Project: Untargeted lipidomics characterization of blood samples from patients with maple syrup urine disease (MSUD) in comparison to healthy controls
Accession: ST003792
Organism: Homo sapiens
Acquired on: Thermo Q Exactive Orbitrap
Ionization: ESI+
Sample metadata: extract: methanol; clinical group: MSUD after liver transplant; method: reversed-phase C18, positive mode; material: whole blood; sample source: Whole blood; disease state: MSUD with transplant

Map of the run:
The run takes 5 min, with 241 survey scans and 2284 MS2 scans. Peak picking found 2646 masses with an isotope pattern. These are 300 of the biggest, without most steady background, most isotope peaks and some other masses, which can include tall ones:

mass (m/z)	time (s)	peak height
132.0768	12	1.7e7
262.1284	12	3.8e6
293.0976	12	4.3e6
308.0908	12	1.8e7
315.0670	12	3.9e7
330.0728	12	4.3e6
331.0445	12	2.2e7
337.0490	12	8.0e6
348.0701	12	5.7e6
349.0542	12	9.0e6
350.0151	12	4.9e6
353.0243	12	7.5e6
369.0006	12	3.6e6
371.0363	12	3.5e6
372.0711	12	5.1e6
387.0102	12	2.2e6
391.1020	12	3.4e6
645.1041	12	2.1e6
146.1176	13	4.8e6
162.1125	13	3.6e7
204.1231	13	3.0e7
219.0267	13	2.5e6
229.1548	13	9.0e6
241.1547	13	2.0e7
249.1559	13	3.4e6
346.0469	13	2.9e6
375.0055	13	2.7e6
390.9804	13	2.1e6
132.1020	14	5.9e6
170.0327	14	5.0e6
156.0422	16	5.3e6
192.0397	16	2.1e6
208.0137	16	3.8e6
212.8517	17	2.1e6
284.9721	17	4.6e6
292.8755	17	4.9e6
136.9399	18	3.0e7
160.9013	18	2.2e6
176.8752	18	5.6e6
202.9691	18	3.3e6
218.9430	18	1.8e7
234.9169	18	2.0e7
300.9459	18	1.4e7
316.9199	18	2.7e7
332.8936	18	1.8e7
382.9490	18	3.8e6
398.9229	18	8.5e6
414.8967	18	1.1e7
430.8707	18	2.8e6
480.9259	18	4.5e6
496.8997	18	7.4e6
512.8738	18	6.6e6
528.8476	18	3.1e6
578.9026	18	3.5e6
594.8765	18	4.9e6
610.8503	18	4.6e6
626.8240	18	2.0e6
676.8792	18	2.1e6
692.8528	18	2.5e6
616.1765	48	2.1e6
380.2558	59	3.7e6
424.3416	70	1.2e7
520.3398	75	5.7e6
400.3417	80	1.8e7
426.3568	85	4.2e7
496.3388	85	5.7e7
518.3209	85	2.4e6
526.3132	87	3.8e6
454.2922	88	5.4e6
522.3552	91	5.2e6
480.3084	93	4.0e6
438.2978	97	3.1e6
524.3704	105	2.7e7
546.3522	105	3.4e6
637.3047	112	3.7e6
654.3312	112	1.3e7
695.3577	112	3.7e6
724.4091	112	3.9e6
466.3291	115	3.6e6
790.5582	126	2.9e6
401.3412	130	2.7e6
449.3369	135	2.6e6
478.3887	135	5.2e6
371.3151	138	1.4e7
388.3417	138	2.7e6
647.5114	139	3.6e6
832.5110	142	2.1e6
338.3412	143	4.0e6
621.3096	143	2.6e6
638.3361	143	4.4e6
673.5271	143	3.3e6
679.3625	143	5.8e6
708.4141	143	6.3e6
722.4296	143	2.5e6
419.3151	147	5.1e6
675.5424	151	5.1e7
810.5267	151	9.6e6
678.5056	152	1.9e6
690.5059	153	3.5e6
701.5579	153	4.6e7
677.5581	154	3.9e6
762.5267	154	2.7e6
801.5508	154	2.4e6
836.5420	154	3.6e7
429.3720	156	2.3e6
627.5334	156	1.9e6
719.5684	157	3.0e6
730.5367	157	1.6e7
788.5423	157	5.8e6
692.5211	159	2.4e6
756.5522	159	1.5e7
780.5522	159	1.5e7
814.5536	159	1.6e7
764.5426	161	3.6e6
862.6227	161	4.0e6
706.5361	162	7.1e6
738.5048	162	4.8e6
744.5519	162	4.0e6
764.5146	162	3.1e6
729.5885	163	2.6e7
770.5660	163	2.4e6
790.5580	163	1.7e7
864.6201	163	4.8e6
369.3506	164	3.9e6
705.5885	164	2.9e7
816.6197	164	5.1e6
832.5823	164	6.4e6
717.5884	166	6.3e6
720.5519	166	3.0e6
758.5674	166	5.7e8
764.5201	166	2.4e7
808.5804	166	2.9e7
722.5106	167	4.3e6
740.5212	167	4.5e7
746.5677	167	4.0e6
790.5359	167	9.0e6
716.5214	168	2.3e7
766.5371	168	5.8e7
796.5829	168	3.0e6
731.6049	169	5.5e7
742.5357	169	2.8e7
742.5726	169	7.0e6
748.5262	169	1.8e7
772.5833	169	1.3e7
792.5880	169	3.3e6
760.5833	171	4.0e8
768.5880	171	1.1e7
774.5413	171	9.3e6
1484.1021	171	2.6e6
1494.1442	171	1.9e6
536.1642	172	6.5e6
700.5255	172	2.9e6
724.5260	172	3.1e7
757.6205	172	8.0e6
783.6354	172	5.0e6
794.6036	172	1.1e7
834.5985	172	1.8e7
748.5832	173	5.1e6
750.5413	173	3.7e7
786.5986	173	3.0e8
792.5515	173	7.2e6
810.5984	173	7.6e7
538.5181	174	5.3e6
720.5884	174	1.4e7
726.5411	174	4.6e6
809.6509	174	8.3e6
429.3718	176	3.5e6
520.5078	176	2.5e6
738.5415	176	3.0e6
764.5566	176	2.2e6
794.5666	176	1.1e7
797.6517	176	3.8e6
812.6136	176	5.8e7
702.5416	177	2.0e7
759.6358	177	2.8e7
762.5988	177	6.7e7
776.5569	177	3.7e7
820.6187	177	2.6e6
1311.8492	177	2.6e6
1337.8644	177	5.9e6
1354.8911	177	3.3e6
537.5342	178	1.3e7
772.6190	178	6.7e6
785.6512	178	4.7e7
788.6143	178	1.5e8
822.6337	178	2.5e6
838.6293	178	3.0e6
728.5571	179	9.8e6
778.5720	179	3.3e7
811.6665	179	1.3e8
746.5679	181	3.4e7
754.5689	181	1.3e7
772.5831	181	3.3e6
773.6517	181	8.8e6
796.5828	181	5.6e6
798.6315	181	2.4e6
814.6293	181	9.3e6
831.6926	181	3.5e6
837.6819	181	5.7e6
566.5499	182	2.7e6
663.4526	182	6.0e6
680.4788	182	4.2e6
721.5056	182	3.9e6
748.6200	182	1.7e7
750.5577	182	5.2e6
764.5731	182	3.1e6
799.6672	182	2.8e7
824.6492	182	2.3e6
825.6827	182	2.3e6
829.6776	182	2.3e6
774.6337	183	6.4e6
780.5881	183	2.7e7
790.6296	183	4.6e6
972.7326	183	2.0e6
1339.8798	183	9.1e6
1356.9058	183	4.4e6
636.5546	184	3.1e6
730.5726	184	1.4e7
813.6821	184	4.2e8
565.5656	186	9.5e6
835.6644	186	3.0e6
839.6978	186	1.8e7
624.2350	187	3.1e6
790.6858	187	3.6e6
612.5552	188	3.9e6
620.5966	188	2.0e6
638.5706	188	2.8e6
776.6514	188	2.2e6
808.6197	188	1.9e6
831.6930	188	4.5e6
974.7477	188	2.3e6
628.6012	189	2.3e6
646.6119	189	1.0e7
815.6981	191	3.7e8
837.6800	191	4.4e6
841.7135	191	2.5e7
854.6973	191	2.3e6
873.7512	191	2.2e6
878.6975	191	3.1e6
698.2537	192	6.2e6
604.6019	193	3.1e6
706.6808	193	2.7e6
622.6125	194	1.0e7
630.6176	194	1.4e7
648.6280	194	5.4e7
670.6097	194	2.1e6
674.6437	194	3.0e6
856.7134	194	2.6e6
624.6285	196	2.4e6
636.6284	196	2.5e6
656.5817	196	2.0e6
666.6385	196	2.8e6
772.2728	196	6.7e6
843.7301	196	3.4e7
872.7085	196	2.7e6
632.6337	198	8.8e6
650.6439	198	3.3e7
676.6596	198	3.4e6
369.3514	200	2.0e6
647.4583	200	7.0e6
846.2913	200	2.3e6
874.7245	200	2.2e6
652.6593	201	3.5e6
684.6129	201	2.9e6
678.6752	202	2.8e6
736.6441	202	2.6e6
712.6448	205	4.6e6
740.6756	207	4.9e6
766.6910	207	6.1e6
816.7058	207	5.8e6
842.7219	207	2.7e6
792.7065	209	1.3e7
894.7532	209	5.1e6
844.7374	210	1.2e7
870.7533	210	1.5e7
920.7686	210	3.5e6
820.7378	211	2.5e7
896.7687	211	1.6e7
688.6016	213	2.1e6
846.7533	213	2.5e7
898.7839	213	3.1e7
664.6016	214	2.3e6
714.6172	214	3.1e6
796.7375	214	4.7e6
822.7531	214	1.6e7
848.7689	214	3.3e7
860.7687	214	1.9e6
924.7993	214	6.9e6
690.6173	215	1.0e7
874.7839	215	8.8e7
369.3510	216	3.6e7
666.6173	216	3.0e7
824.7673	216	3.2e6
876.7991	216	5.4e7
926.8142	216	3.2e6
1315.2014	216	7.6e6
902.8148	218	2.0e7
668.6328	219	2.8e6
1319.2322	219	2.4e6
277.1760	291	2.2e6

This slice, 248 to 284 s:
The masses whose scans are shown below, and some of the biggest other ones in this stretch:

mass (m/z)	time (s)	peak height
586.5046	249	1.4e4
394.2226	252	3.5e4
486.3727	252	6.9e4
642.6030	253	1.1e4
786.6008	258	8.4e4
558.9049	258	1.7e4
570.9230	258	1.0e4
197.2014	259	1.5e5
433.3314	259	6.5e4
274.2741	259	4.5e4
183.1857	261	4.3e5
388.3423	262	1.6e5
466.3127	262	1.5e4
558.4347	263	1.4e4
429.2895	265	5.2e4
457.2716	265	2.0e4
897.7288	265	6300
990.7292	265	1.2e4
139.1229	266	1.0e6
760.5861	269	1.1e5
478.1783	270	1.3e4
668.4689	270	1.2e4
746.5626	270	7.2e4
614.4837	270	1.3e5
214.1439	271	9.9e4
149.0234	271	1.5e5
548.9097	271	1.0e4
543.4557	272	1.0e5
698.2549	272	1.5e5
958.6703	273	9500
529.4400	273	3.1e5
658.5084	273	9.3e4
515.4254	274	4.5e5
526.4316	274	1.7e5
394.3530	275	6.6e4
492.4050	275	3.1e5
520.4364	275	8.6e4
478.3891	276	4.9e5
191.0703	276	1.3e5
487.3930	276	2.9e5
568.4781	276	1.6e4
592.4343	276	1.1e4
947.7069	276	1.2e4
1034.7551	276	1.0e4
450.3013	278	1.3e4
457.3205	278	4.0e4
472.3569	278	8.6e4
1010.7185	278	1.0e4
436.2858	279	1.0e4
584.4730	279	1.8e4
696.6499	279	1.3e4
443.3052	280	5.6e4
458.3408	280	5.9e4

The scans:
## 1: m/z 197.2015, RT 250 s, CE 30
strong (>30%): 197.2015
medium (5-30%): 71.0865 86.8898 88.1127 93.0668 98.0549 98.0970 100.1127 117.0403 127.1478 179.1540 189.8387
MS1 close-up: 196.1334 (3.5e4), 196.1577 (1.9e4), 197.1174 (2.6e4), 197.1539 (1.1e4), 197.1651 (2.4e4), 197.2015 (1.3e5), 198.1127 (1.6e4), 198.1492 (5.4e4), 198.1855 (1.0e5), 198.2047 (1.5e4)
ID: Best ion formula, uncertain: C12H25N2+. This spectrum alone may not be enough to confirm it.

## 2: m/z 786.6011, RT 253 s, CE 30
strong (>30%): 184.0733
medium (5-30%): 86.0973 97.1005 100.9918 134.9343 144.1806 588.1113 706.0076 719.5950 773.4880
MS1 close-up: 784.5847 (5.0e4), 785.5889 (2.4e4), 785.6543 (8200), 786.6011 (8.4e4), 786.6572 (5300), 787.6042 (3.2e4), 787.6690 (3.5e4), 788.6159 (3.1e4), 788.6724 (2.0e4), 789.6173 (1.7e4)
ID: phosphatidylcholine; PC 36:2; C44H84NO8P; [M+H]+.

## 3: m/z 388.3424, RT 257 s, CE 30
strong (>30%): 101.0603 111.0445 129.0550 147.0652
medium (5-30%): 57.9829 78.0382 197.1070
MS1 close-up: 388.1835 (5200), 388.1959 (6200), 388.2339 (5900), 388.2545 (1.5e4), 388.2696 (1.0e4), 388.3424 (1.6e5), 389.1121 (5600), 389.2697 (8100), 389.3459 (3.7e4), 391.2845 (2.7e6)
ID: C22H42O4, seen as [M+NH4]+; assigned to Di(2-ethylhexyl) adipate, CCCCC(CC)COC(=O)CCCCC(=O)OCC(CC)CCCC. Class: Fatty Acyls.
Candidates for C22H42O4 [M+NH4]+, with the chance of each:
0.91 Di(2-ethylhexyl) adipate, CCCCC(CC)COC(=O)CCCCC(=O)OCC(CC)CCCC
0.09 not listed

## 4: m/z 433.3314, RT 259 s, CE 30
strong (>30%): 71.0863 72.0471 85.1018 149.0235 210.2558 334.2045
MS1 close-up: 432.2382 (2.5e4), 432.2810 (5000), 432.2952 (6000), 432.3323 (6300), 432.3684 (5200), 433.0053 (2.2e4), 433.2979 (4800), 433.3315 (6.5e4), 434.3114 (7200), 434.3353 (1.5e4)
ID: The ion is C27H45O4+.
Candidates for C27H44O4 [M+H]+, with the chance of each:
0.17 CC(C)CCCCCCCOC(=O)c1ccccc1C(=O)OCCCCCCC(C)C
0.11 2-O-decyl 1-O-nonyl benzene-1,2-dicarboxylate, CCCCCCCCCCOC(=O)c1ccccc1C(=O)OCCCCCCCCC
0.07 CC(C)CCCCCCCCOC(=O)c1ccccc1C(=O)OCCCCCC(C)C
0.07 CC(C)CCCCCCCCCCCCCOC(=O)c1ccccc1C(=O)OC(C)C
0.06 2-O-(8-methylnonyl) 1-O-nonyl benzene-1,2-dicarboxylate, CCCCCCCCCOC(=O)c1ccccc1C(=O)OCCCCCCCC(C)C
0.52 not listed

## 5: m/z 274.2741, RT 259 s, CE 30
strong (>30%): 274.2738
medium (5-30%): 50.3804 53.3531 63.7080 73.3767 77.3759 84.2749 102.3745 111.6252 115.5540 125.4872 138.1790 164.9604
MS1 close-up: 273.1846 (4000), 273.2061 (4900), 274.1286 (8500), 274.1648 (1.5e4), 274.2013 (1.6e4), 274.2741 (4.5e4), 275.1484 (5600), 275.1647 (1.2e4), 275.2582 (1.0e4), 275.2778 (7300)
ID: Best ion formula, uncertain: C16H36NO2+. This ion alone may not settle the call. Much of the strong signal is not assigned to this ion.

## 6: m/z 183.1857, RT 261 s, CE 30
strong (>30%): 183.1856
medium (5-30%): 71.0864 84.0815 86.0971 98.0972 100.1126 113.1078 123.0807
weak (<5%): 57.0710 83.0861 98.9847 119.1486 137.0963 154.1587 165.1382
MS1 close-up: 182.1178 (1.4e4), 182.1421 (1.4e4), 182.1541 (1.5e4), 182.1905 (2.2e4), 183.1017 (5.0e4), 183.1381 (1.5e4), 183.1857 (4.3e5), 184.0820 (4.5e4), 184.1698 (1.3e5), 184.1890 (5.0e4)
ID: The ion is C11H23N2+.
Candidates for C11H22N2 [M+H]+, with the chance of each:
0.10 N,N'-dipentylmethanediimine, CCCCCN=C=NCCCCC
0.90 not listed

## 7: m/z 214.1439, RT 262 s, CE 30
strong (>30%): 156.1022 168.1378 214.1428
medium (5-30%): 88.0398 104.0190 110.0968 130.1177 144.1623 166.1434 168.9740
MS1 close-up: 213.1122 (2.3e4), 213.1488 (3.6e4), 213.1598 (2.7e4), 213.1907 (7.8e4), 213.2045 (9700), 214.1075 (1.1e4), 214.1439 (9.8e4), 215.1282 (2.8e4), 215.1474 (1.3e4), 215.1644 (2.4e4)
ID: Unknown.

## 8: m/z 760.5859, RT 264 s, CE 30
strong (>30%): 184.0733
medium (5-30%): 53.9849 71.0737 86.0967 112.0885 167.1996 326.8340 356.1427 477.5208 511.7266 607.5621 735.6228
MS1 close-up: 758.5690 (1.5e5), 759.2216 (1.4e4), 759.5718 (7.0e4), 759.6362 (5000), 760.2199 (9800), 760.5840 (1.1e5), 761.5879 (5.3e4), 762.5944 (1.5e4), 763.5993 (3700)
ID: phosphatidylcholine; PC 34:1; C42H82NO8P; [M+H]+.

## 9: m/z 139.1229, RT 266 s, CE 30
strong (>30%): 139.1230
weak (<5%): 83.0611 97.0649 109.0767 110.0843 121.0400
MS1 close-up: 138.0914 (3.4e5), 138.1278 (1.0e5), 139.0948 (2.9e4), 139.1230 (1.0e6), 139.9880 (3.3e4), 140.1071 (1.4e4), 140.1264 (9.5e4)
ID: Likely formula C8H14N2 ([M+H]+, ion C8H15N2+).

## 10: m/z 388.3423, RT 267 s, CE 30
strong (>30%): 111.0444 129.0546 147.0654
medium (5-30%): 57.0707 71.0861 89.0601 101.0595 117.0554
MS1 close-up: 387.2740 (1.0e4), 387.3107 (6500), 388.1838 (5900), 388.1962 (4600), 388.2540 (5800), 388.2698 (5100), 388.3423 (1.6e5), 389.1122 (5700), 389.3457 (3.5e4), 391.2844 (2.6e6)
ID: The ion is C22H46NO4+. Class: Fatty Acyls.

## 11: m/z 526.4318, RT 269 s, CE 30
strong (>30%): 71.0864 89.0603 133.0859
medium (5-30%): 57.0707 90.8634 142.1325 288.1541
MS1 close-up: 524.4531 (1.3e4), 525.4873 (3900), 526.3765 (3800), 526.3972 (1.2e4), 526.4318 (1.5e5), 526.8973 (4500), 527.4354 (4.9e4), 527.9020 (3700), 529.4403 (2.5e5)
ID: Likely formula C27H56O8 ([M+NH4]+, ion C27H60NO8+).
Candidates for C27H56O8 [M+NH4]+, with the chance of each:
0.62 CCCCCCCCCCCCCOCCOCCOCCOCCOCCOCCOCCO
0.04 CC(C)CCCCCCCCCCOCCOCCOCCOCCOCCOCCOCCO
0.34 not listed

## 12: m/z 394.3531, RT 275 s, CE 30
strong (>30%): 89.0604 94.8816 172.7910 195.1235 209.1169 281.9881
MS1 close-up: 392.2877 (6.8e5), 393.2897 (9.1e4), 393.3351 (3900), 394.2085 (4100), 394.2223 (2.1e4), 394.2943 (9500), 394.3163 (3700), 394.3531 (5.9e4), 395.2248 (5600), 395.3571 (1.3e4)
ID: The ion is C21H48NO5+. This scan alone may not settle the call.

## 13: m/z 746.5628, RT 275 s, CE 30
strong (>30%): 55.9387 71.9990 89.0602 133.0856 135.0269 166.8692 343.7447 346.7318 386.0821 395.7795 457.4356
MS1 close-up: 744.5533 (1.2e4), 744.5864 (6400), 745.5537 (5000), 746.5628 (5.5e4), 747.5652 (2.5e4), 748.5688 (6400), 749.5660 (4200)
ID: Best ion formula, uncertain: C37H80NO13+.

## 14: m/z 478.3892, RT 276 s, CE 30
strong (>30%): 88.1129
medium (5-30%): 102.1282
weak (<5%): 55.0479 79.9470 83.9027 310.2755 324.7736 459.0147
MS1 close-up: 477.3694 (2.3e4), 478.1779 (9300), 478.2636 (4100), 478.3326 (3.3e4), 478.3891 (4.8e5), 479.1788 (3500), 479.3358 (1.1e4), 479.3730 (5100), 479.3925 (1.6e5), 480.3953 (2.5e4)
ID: Best ion formula, uncertain: C29H52NO4+. Class: Steroids and steroid derivatives.

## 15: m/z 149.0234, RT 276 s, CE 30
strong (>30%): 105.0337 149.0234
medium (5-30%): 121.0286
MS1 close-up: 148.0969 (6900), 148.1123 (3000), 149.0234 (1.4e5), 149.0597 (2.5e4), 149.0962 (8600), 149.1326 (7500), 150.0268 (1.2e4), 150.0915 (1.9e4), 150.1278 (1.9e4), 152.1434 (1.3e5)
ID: Precursor loses CO to 121.0286, CO2 to 105.0337. The ion is C8H5O3+. This scan alone may not settle the call.

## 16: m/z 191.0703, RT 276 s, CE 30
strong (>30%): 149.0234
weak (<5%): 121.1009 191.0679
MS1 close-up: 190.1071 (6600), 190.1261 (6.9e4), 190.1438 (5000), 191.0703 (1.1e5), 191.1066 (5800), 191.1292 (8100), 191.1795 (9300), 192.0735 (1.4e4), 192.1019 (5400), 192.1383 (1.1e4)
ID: Precursor loses C3H6 to 149.0234. The ion is C11H11O3+. This scan alone may not settle the call.
Candidates for C11H12O4 [M+H-H2O]+, with the chance of each:
0.19 2-propoxycarbonylbenzoic acid, CCCOC(=O)c1ccccc1C(=O)O
0.81 not listed

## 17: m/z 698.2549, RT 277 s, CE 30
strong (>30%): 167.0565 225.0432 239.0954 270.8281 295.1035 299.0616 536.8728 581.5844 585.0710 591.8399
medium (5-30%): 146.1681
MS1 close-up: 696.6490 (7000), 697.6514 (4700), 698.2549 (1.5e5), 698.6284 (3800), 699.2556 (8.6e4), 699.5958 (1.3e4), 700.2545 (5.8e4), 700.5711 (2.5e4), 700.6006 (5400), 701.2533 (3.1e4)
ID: Likely siloxane background ion. This scan alone may not settle the call.

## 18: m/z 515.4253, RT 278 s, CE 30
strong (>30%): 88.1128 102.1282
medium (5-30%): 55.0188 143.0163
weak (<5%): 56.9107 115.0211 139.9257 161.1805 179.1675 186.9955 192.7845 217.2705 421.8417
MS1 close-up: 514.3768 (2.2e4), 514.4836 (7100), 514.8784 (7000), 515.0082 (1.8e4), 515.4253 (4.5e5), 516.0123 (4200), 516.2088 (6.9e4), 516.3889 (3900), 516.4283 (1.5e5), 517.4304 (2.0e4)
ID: No annotation.

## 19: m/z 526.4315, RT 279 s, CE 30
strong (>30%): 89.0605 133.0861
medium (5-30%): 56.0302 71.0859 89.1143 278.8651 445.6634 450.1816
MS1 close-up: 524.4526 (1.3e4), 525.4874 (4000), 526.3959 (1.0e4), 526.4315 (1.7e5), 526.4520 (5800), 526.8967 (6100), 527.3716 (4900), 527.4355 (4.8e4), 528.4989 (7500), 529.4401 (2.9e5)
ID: Best ion formula, uncertain: C27H60NO8+.
Candidates for C27H56O8 [M+NH4]+, with the chance of each:
0.10 CCCCCCCCCCCCCOCCOCCOCCOCCOCCOCCOCCO
0.04 CCCCCCCCOCCOCCOCCOCCOCCOCCOCCOCCCCC
0.04 CCCCCCCCOCCOCCOCCOCCOCCOCCOCCOCC(C)CC
0.82 not listed

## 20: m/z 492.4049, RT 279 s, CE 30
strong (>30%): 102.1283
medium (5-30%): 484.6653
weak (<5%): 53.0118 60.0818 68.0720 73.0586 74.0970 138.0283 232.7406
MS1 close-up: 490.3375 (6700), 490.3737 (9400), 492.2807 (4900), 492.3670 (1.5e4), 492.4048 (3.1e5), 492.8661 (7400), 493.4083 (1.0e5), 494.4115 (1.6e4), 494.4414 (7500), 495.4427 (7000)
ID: Best ion formula, uncertain: C30H54NO4+. This scan alone may not settle the call.

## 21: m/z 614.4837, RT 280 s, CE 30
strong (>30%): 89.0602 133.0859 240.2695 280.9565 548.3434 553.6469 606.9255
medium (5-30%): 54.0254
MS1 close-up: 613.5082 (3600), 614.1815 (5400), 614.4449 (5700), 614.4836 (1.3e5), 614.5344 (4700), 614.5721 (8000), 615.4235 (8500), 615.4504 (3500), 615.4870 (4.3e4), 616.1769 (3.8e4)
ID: Best ion formula, uncertain: C31H68NO10+.

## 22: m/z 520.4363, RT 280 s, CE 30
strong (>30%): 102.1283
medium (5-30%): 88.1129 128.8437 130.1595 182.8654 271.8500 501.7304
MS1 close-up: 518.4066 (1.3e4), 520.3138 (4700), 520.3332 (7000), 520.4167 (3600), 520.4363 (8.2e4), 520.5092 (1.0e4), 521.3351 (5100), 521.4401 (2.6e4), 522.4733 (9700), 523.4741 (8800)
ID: Tentative formulas, best first: C32H58NO4+ 0.59.

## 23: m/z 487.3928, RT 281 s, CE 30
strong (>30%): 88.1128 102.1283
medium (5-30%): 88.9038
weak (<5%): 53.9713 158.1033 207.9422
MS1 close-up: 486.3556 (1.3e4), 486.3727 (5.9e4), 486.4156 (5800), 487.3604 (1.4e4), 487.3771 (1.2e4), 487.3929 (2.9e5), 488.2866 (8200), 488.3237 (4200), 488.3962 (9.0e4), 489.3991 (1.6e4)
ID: Tentative formulas, best first: C27H55N2O3S+ 0.22.

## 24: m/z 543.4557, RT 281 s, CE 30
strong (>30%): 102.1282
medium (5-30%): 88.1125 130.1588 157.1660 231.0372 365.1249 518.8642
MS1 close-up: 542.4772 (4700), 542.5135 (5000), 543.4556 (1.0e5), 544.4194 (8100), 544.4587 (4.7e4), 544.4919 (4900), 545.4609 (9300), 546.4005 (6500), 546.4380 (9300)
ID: Best ion formula, uncertain: C27H63N2O8+. This ion alone may not settle the call.

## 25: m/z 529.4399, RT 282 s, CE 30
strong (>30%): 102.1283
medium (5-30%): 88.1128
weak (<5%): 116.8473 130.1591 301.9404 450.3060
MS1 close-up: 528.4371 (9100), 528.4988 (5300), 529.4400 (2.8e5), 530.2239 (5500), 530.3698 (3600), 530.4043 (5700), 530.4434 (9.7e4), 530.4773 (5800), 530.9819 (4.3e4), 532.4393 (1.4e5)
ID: Tentative formulas, best first: C30H61N2O3S+ 0.26.

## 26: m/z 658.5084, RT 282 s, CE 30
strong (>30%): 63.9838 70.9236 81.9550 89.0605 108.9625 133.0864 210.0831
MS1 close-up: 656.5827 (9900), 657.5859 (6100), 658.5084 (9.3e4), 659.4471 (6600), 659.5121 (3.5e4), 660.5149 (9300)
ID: Likely formula C33H68O11 ([M+NH4]+, ion C33H72NO11+).

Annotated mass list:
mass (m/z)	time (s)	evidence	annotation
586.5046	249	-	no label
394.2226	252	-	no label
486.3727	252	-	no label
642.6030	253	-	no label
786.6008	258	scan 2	PC 36:2, C44H84NO8P [M+H]+
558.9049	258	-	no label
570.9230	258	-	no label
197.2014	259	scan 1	tentatively C12H25N2+
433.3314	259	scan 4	C27H45O4+
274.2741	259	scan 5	tentatively C16H36NO2+ (the spectrum may be mixed)
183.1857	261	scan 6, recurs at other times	C11H23N2+ (perhaps background, or a peak's tail)
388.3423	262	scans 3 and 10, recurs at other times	Di(2-ethylhexyl) adipate, C22H42O4 [M+NH4]+, usually a lab contaminant (perhaps background, or a peak's tail)
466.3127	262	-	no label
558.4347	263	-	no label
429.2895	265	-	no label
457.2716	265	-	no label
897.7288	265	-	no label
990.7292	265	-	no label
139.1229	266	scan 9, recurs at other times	probably C8H14N2 [M+H]+ (perhaps background, or a peak's tail)
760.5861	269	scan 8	PC 34:1, C42H82NO8P [M+H]+
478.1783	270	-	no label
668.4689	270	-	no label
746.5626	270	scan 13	tentatively C37H80NO13+
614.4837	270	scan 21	tentatively C31H68NO10+
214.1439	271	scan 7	no label
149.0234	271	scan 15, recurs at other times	probably C8H5O3+ (perhaps background, or a peak's tail)
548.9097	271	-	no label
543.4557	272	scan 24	tentatively C27H63N2O8+
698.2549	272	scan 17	probably a siloxane background ion
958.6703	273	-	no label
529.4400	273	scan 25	no label
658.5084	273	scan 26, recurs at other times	probably C33H68O11 [M+NH4]+ (perhaps background, or a peak's tail)
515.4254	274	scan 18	no label
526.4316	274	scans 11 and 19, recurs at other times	probably C27H56O8 [M+NH4]+ (perhaps background, or a peak's tail)
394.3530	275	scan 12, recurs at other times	probably C21H48NO5+ (perhaps background, or a peak's tail)
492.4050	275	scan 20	tentatively C30H54NO4+
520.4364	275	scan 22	no label
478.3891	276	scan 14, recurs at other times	tentatively C29H52NO4+ (perhaps background, or a peak's tail)
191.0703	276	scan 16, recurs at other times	probably C11H11O3+ (perhaps background, or a peak's tail)
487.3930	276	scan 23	no label
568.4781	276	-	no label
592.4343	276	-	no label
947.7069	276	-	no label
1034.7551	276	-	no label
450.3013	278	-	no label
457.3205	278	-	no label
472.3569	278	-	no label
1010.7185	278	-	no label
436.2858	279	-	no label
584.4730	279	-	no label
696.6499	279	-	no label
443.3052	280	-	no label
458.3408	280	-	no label